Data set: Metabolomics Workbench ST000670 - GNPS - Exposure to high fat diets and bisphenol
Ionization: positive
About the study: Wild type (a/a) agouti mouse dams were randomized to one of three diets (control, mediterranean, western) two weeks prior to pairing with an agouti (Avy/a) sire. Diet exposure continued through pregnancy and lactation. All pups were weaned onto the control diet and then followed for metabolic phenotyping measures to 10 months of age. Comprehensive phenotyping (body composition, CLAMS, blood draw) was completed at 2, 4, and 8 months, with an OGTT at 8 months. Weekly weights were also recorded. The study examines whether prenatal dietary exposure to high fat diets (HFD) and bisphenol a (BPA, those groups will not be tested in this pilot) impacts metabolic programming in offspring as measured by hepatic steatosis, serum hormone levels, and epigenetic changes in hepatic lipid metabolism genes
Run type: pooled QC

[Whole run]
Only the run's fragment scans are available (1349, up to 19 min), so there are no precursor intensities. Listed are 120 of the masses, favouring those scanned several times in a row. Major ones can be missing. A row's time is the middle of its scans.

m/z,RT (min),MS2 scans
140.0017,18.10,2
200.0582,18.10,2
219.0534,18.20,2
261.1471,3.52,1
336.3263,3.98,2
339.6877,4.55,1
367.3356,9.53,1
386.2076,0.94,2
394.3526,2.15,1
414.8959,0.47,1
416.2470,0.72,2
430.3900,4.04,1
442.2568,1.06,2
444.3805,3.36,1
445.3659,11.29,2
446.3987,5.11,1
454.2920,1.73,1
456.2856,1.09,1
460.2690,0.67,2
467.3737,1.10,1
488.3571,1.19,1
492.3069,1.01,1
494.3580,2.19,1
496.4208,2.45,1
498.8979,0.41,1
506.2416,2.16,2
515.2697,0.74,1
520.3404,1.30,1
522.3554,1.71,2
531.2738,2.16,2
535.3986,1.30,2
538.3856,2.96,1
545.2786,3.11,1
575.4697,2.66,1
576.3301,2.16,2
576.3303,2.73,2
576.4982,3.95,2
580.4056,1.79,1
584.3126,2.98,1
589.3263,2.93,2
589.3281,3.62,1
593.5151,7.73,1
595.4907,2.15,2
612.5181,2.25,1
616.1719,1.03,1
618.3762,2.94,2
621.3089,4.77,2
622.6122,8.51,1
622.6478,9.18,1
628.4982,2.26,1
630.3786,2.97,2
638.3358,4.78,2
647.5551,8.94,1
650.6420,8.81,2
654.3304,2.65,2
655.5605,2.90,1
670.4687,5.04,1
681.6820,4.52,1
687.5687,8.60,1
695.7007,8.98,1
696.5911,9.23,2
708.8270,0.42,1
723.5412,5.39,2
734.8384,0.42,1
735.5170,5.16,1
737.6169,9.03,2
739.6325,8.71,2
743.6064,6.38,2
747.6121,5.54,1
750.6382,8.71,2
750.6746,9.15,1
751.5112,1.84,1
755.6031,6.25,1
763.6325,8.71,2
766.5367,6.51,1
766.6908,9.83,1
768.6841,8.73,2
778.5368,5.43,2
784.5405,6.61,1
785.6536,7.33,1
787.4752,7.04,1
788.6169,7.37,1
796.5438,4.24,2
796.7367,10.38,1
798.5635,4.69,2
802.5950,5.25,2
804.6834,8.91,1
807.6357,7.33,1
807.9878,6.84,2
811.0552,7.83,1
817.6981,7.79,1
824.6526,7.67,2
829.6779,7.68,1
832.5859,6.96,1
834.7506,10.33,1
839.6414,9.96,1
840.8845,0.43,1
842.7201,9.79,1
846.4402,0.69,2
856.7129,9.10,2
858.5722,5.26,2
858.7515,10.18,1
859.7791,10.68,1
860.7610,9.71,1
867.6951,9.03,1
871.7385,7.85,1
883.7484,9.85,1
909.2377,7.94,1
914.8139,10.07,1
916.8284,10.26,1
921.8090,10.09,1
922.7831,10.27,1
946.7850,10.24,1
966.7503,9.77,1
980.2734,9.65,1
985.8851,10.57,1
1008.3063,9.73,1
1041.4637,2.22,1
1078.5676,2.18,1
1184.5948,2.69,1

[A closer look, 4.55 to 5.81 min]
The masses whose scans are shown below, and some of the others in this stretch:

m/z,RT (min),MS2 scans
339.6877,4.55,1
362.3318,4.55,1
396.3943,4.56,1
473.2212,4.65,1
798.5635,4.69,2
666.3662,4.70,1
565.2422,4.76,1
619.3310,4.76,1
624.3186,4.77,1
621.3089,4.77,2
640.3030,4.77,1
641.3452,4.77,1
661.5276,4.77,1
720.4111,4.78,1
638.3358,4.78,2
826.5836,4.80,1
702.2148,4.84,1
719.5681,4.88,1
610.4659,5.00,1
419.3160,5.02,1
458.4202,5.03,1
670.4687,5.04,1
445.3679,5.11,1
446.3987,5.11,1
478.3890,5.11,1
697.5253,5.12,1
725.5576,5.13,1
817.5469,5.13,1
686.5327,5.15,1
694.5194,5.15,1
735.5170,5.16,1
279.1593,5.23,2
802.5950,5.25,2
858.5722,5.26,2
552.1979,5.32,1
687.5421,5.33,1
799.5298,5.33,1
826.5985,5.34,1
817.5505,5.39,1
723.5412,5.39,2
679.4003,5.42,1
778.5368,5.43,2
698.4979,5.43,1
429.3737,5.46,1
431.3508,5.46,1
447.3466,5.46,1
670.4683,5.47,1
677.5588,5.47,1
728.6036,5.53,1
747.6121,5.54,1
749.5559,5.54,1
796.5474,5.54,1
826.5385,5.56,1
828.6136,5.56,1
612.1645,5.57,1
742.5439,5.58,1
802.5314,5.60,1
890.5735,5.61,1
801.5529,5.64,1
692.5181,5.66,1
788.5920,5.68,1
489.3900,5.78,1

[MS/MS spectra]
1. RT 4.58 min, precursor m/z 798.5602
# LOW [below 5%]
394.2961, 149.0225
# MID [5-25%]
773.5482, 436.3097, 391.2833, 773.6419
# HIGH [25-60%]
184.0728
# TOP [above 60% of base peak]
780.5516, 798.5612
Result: Ion C44H81NO9P+, likely [M+H]+ of C44H80NO9P; structure open. (p = 0.89). Class: Glycerophospholipids.
Peaks: 184.0728 C5H15NO4P+; 391.2833 C24H39O4+; 436.3097 C26H45O3P+•; 780.5516 C44H79NO8P+ (loss of H2O); 798.5612 C44H81NO9P+ precursor

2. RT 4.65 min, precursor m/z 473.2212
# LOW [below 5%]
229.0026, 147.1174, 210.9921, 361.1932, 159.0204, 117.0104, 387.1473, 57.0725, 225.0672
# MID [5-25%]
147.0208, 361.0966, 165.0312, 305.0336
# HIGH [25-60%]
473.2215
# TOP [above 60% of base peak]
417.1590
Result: Losses from the precursor: C4H8 to 417.1590. Tentative formulas, best first: C23H39O6P2+, score 0.26. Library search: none.

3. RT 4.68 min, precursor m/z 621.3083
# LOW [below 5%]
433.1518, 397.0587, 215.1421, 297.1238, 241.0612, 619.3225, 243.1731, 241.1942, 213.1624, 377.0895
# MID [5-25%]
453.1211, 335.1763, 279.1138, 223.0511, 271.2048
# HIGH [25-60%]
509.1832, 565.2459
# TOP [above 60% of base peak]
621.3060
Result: Ion C33H51O7P2+, likely [M+H]+ of C33H50O7P2; structure open. (p = 0.94). Class: Benzene and substituted derivatives.
Peaks: 215.1421 C15H19O+; 271.2048 C19H27O+; 397.0587 C17H19O7P2+; 433.1518 C19H31O7P2+; 453.1211 C21H27O7P2+; 509.1832 C25H35O7P2+; 565.2459 C29H43O7P2+ (loss of C4H8); 621.3060 C33H51O7P2+ precursor

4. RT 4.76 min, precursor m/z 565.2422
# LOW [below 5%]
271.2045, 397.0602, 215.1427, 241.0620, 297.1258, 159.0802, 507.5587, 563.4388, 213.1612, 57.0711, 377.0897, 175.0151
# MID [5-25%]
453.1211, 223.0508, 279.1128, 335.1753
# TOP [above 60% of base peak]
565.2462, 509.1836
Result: Tentative composition C29H43O7P2+. (p = 0.58).
Peaks: 215.1427 C15H19O+; 241.0620 C11H14O4P+; 271.2045 C19H27O+; 397.0602 C17H19O7P2+; 453.1211 C21H27O7P2+; 509.1836 C25H35O7P2+ (loss of C4H8); 565.2462 C29H43O7P2+ precursor

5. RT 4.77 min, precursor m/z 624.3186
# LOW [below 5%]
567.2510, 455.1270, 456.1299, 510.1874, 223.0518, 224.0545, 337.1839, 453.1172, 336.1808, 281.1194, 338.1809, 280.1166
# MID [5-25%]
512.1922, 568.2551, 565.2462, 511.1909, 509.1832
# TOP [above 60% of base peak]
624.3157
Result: Losses from the precursor: C4H8 to 568.2551, C3H9N to 565.2462. Tentative formulas, best first: C32H50NO9S+, score 0.10. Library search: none.

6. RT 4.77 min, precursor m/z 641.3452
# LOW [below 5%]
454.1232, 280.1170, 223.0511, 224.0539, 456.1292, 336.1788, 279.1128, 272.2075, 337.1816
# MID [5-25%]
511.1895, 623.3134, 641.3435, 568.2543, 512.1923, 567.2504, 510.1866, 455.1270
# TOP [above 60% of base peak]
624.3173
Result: Losses from the precursor: NH3 to 624.3173. Tentative formulas, best first: C35H49N2O9+, score 0.15; C39H46N4NaO3+, score 0.10. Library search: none.

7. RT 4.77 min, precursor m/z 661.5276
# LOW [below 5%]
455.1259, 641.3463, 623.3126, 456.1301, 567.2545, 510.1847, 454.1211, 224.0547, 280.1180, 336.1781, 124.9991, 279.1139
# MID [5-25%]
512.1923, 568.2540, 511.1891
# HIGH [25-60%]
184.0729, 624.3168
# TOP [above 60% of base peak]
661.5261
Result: [M+H]+ of SM 31:1;O2, C36H73N2O6P (rule-based lipid annotation).
Peaks: 184.0729 C5H15NO4P+; 661.5261 C36H74N2O6P+ precursor

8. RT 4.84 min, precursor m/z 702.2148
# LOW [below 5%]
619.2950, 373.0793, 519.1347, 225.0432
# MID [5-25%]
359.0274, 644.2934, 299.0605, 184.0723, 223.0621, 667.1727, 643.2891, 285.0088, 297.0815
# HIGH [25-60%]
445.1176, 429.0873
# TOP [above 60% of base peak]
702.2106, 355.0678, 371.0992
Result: Likely siloxane background ion. (p = 0.95)

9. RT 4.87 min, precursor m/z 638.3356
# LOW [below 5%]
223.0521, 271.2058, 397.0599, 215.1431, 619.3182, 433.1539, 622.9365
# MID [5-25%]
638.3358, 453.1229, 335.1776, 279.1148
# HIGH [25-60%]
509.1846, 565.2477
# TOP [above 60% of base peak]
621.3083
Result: Comes out with scan 3, and the two masses fit one molecule, C33H50O7P2, as [M+H]+ there and [M+NH4]+ here. The ion is then C33H54NO7P2+.
Peaks: 223.0521 C11H12O3P+; 271.2058 C19H27O+; 279.1148 C15H20O3P+; 453.1229 C21H27O7P2+; 509.1846 C25H35O7P2+; 565.2477 C29H43O7P2+ (loss of C4H11N); 621.3083 C33H51O7P2+ (loss of NH3); 638.3358 C33H54NO7P2+ precursor
Ranked candidates for C33H50O7P2 [M+NH4]+: 0.39 CC(C)(C)c1ccc(OP2OCC3(CO2)COP(=O)(Oc2ccc(C(C)(C)C)cc2C(C)(C)C)OC3)c(C(C)(C)C)c1; 0.61 something else

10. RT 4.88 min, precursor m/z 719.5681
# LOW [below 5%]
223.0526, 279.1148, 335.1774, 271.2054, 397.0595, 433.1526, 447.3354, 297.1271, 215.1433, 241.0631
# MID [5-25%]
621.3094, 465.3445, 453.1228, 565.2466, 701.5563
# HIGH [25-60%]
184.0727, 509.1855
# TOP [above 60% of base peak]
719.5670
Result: A weak lead: SM 34:1;O3, C39H79N2O7P, [M+H]+. (p = 0.68).
Peaks: 184.0727 C5H15NO4P+; 223.0526 C11H12O3P+; 271.2054 C19H27O+; 465.3445 C23H50N2O5P+; 701.5563 C39H78N2O6P+ (loss of H2O); 719.5670 C39H80N2O7P+ precursor

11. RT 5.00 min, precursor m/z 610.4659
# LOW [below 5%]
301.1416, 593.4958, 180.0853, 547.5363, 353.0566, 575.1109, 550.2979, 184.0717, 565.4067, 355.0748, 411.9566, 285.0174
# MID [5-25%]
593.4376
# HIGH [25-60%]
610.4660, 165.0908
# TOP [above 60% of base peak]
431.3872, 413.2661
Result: [M+NH4]+ of C35H60O7; a weak lead is Cc1c(C)c2c(c(C)c1OC1OC(CO)C(O)C(O)C1O)CCC(C)(CCCC(C)CCCC(C)CCCC(C)C)O2 or something close to it. (p = 0.64). Class: Prenol lipids.
Peaks: 165.0908 C10H13O2+; 431.3872 C29H51O2+; 593.4376 C35H61O7+ (loss of NH3); 610.4660 C35H64NO7+ precursor

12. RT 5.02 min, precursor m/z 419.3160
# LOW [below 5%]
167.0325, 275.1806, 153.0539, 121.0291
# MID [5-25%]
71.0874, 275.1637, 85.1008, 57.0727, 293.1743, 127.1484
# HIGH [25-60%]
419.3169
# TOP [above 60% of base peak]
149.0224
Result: The ion is C26H43O4+. (p = 0.99). Class: Benzene and substituted derivatives.
Peaks: 85.1008 C6H13+; 127.1484 C9H19+; 149.0224 C8H5O3+; 275.1637 C17H23O3+; 293.1743 C17H25O4+; 419.3169 C26H43O4+ precursor

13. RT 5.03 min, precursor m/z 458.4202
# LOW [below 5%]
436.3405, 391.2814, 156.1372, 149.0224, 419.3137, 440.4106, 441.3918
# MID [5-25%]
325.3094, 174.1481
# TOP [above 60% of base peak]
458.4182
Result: Ion C27H56NO4+, likely [M+H]+ of C27H55NO4; structure open. (p = 0.72). Class: Fatty Acyls.
Peaks: 174.1481 C9H20NO2+; 325.3094 C21H41O2+; 440.4106 C27H54NO3+ (loss of H2O); 441.3918 C27H53O4+ (loss of NH3); 458.4182 C27H56NO4+ precursor

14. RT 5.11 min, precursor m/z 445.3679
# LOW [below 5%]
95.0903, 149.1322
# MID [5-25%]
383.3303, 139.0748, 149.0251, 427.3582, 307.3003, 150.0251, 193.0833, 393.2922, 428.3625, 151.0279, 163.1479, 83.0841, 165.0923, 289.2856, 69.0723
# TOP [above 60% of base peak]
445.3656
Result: Tentative composition C29H49O3+.

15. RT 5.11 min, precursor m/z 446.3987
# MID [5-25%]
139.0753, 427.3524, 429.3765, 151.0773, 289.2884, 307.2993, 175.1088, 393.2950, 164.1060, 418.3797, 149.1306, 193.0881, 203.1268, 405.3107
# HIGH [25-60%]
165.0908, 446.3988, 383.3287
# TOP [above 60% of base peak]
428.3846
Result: Tentative composition C29H52NO2+. A better scan would help confirm this.

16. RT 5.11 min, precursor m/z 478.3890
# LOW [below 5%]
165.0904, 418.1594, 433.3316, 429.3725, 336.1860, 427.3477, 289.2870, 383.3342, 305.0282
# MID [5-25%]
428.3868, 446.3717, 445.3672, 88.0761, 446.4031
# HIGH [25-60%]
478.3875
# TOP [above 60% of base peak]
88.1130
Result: Tentative composition C29H52NO4+. A better scan would help confirm this. (p = 0.78).
Peaks: 88.0761 C4H10NO+; 88.1130 C5H14N+; 165.0904 C10H13O2+; 478.3875 C29H52NO4+ precursor

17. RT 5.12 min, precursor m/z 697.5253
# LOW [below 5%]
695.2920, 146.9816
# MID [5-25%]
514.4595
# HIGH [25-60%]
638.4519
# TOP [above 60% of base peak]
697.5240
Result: [M+Na]+ of SM 32:1;O2, C37H75N2O6P. (p = 0.96).
Peaks: 638.4519 C34H66NNaO6P+ (loss of C3H9N); 697.5240 C37H75N2NaO6P+ precursor

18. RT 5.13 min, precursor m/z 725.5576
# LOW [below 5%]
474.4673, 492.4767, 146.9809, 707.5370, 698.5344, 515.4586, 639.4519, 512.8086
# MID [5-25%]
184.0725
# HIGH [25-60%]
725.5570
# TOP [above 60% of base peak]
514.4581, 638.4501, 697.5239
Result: Tentative composition C41H78N2O6P+. A better scan would help confirm this.

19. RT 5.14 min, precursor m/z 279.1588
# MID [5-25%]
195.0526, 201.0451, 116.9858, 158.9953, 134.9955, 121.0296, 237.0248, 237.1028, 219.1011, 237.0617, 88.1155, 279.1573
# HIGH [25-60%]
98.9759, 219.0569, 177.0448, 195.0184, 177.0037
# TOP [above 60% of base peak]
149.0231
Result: Ion C16H23O4+, likely [M+H]+ of C16H22O4; structure open. Some main peaks are unassigned, so the spectrum may be mixed.

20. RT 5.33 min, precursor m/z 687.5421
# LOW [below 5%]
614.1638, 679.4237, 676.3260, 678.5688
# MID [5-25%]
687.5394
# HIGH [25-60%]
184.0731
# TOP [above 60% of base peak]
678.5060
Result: Tentative composition C38H76N2O6P+. Some main peaks are unassigned, so the spectrum may be mixed.

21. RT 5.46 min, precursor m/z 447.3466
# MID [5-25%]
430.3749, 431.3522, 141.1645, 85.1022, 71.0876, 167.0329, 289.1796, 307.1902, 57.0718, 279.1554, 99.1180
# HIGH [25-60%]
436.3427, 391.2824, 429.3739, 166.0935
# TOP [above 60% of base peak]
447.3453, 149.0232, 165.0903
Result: Ion C28H47O4+, likely [M+H]+ of C28H46O4; structure open. (p = 0.90). Class: Benzene and substituted derivatives.
Peaks: 85.1022 C6H13+; 99.1180 C7H15+; 141.1645 C10H21+; 149.0232 C8H5O3+; 165.0903 C10H13O2+; 167.0329 C8H7O4+; 289.1796 C18H25O3+; 307.1902 C18H27O4+; 391.2824 C24H39O4+ (loss of C4H8); 447.3453 C28H47O4+ precursor

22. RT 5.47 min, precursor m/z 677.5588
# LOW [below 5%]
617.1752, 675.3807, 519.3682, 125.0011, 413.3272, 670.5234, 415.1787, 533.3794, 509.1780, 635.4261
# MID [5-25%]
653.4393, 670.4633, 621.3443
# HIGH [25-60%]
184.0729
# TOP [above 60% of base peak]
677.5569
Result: [M+H]+ of SM 32:0;O2, C37H77N2O6P (rule-based lipid annotation). Sum composition; the individual chains are not resolved.
Peaks: 184.0729 C5H15NO4P+; 677.5569 C37H78N2O6P+ precursor

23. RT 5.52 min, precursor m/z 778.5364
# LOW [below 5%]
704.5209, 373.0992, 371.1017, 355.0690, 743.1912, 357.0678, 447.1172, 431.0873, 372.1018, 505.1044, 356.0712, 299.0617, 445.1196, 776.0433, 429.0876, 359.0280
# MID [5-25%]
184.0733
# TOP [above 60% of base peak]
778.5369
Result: PC 36:6, C44H76NO8P, [M+H]+; phosphatidylcholine by its class-specific fragments. Only the total of carbons and double bonds is known.
Peaks: 184.0733 C5H15NO4P+; 778.5369 C44H77NO8P+ precursor

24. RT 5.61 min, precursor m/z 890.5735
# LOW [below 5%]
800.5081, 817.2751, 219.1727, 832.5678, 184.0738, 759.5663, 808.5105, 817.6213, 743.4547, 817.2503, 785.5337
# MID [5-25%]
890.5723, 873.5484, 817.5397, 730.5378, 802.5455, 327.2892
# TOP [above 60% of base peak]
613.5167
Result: Lipid: PI 37:4 (C46H81O13P, [M+NH4]+).
Peaks: 327.2892 C20H39O3+; 613.5167 C40H69O4+; 730.5378 C40H77NO8P+; 873.5484 C46H82O13P+ (loss of NH3); 890.5723 C46H85NO13P+ precursor

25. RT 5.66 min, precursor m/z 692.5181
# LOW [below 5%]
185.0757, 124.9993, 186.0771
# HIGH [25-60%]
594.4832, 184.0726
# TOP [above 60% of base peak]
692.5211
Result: [M+H]+ of PC 29:0, C37H74NO8P (rule-based lipid annotation). Sum composition; the individual chains are not resolved.
Peaks: 184.0726 C5H15NO4P+; 594.4832 C32H69NO6P+ (loss of C5H6O2); 692.5211 C37H75NO8P+ precursor

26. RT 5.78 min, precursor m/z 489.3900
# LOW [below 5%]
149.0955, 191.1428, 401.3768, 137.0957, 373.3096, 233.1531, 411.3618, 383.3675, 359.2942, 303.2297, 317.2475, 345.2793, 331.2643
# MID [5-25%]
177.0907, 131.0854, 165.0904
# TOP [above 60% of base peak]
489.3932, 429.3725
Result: The ion is C31H53O4+. (p = 0.98).
Peaks: 131.0854 C10H11+; 137.0957 C9H13O+; 149.0955 C10H13O+; 165.0904 C10H13O2+; 177.0907 C11H13O2+; 191.1428 C13H19O+; 233.1531 C15H21O2+; 373.3096 C25H41O2+; 401.3768 C28H49O+ (loss of C3H4O3); 411.3618 C29H47O+ (loss of C2H6O3); 429.3725 C29H49O2+ (loss of C2H4O2); 489.3932 C31H53O4+ precursor

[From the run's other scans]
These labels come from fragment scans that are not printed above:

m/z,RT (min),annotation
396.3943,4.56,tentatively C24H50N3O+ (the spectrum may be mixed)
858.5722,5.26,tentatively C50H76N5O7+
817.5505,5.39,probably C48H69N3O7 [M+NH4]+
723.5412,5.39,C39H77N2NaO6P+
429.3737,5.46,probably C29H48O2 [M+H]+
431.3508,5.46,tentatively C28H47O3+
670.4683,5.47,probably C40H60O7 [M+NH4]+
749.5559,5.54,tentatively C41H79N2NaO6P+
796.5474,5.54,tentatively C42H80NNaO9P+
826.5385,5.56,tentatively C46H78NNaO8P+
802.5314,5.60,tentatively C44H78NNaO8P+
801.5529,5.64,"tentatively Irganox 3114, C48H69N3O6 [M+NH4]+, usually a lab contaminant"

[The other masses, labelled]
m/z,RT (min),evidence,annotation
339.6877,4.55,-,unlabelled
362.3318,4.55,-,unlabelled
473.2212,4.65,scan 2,unlabelled
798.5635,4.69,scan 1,probably C44H80NO9P [M+H]+
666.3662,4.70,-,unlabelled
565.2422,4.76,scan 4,tentatively C29H43O7P2+
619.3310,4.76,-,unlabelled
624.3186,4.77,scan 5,unlabelled
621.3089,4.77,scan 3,probably C33H50O7P2 [M+H]+
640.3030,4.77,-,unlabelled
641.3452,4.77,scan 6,unlabelled
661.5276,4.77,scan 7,"SM 31:1;O2, C36H73N2O6P [M+H]+"
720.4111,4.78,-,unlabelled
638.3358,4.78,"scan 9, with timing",probably [M+NH4]+ of the molecule that gives 621.3089 (C33H50O7P2)
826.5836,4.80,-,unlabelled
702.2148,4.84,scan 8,probably a siloxane background ion
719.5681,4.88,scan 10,"tentatively SM 34:1;O3, C39H79N2O7P [M+H]+"
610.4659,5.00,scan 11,"tentatively Cc1c(C)c2c(c(C)c1OC1OC(CO)C(O)C(O)C1O)CCC(C)(CCCC(C)CCCC(C)CCCC(C)C)O2 or an isomer, C35H60O7 [M+NH4]+"
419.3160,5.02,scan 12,C26H43O4+
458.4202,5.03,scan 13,probably C27H55NO4 [M+H]+
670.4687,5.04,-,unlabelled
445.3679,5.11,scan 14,tentatively C29H49O3+
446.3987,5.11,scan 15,tentatively C29H52NO2+
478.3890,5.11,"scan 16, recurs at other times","tentatively C29H52NO4+ (perhaps background, or a peak's tail)"
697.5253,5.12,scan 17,"SM 32:1;O2, C37H75N2O6P [M+Na]+"
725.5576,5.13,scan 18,tentatively C41H78N2O6P+
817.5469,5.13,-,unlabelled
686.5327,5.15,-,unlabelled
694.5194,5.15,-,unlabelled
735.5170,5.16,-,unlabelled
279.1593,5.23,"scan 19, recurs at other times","probably C16H22O4 [M+H]+ (the spectrum may be mixed) (perhaps background, or a peak's tail)"
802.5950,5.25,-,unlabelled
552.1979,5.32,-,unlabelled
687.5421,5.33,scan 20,tentatively C38H76N2O6P+ (the spectrum may be mixed)
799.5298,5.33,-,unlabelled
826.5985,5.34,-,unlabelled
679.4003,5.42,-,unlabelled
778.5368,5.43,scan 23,"PC 36:6, C44H76NO8P [M+H]+"
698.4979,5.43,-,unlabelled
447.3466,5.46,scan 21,probably C28H46O4 [M+H]+
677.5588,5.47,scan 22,"SM 32:0;O2, C37H77N2O6P [M+H]+"
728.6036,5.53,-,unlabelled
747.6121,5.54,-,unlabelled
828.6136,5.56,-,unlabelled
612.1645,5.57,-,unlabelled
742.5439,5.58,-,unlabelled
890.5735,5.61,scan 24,"PI 37:4, C46H81O13P [M+NH4]+"
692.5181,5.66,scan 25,"PC 29:0, C37H74NO8P [M+H]+"
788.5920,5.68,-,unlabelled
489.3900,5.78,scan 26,C31H53O4+

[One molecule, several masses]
- At 4.77 min, 2 masses probably come from one molecule, C33H50O7P2: 621.3089 [M+H]+ and 638.3358 [M+NH4]+.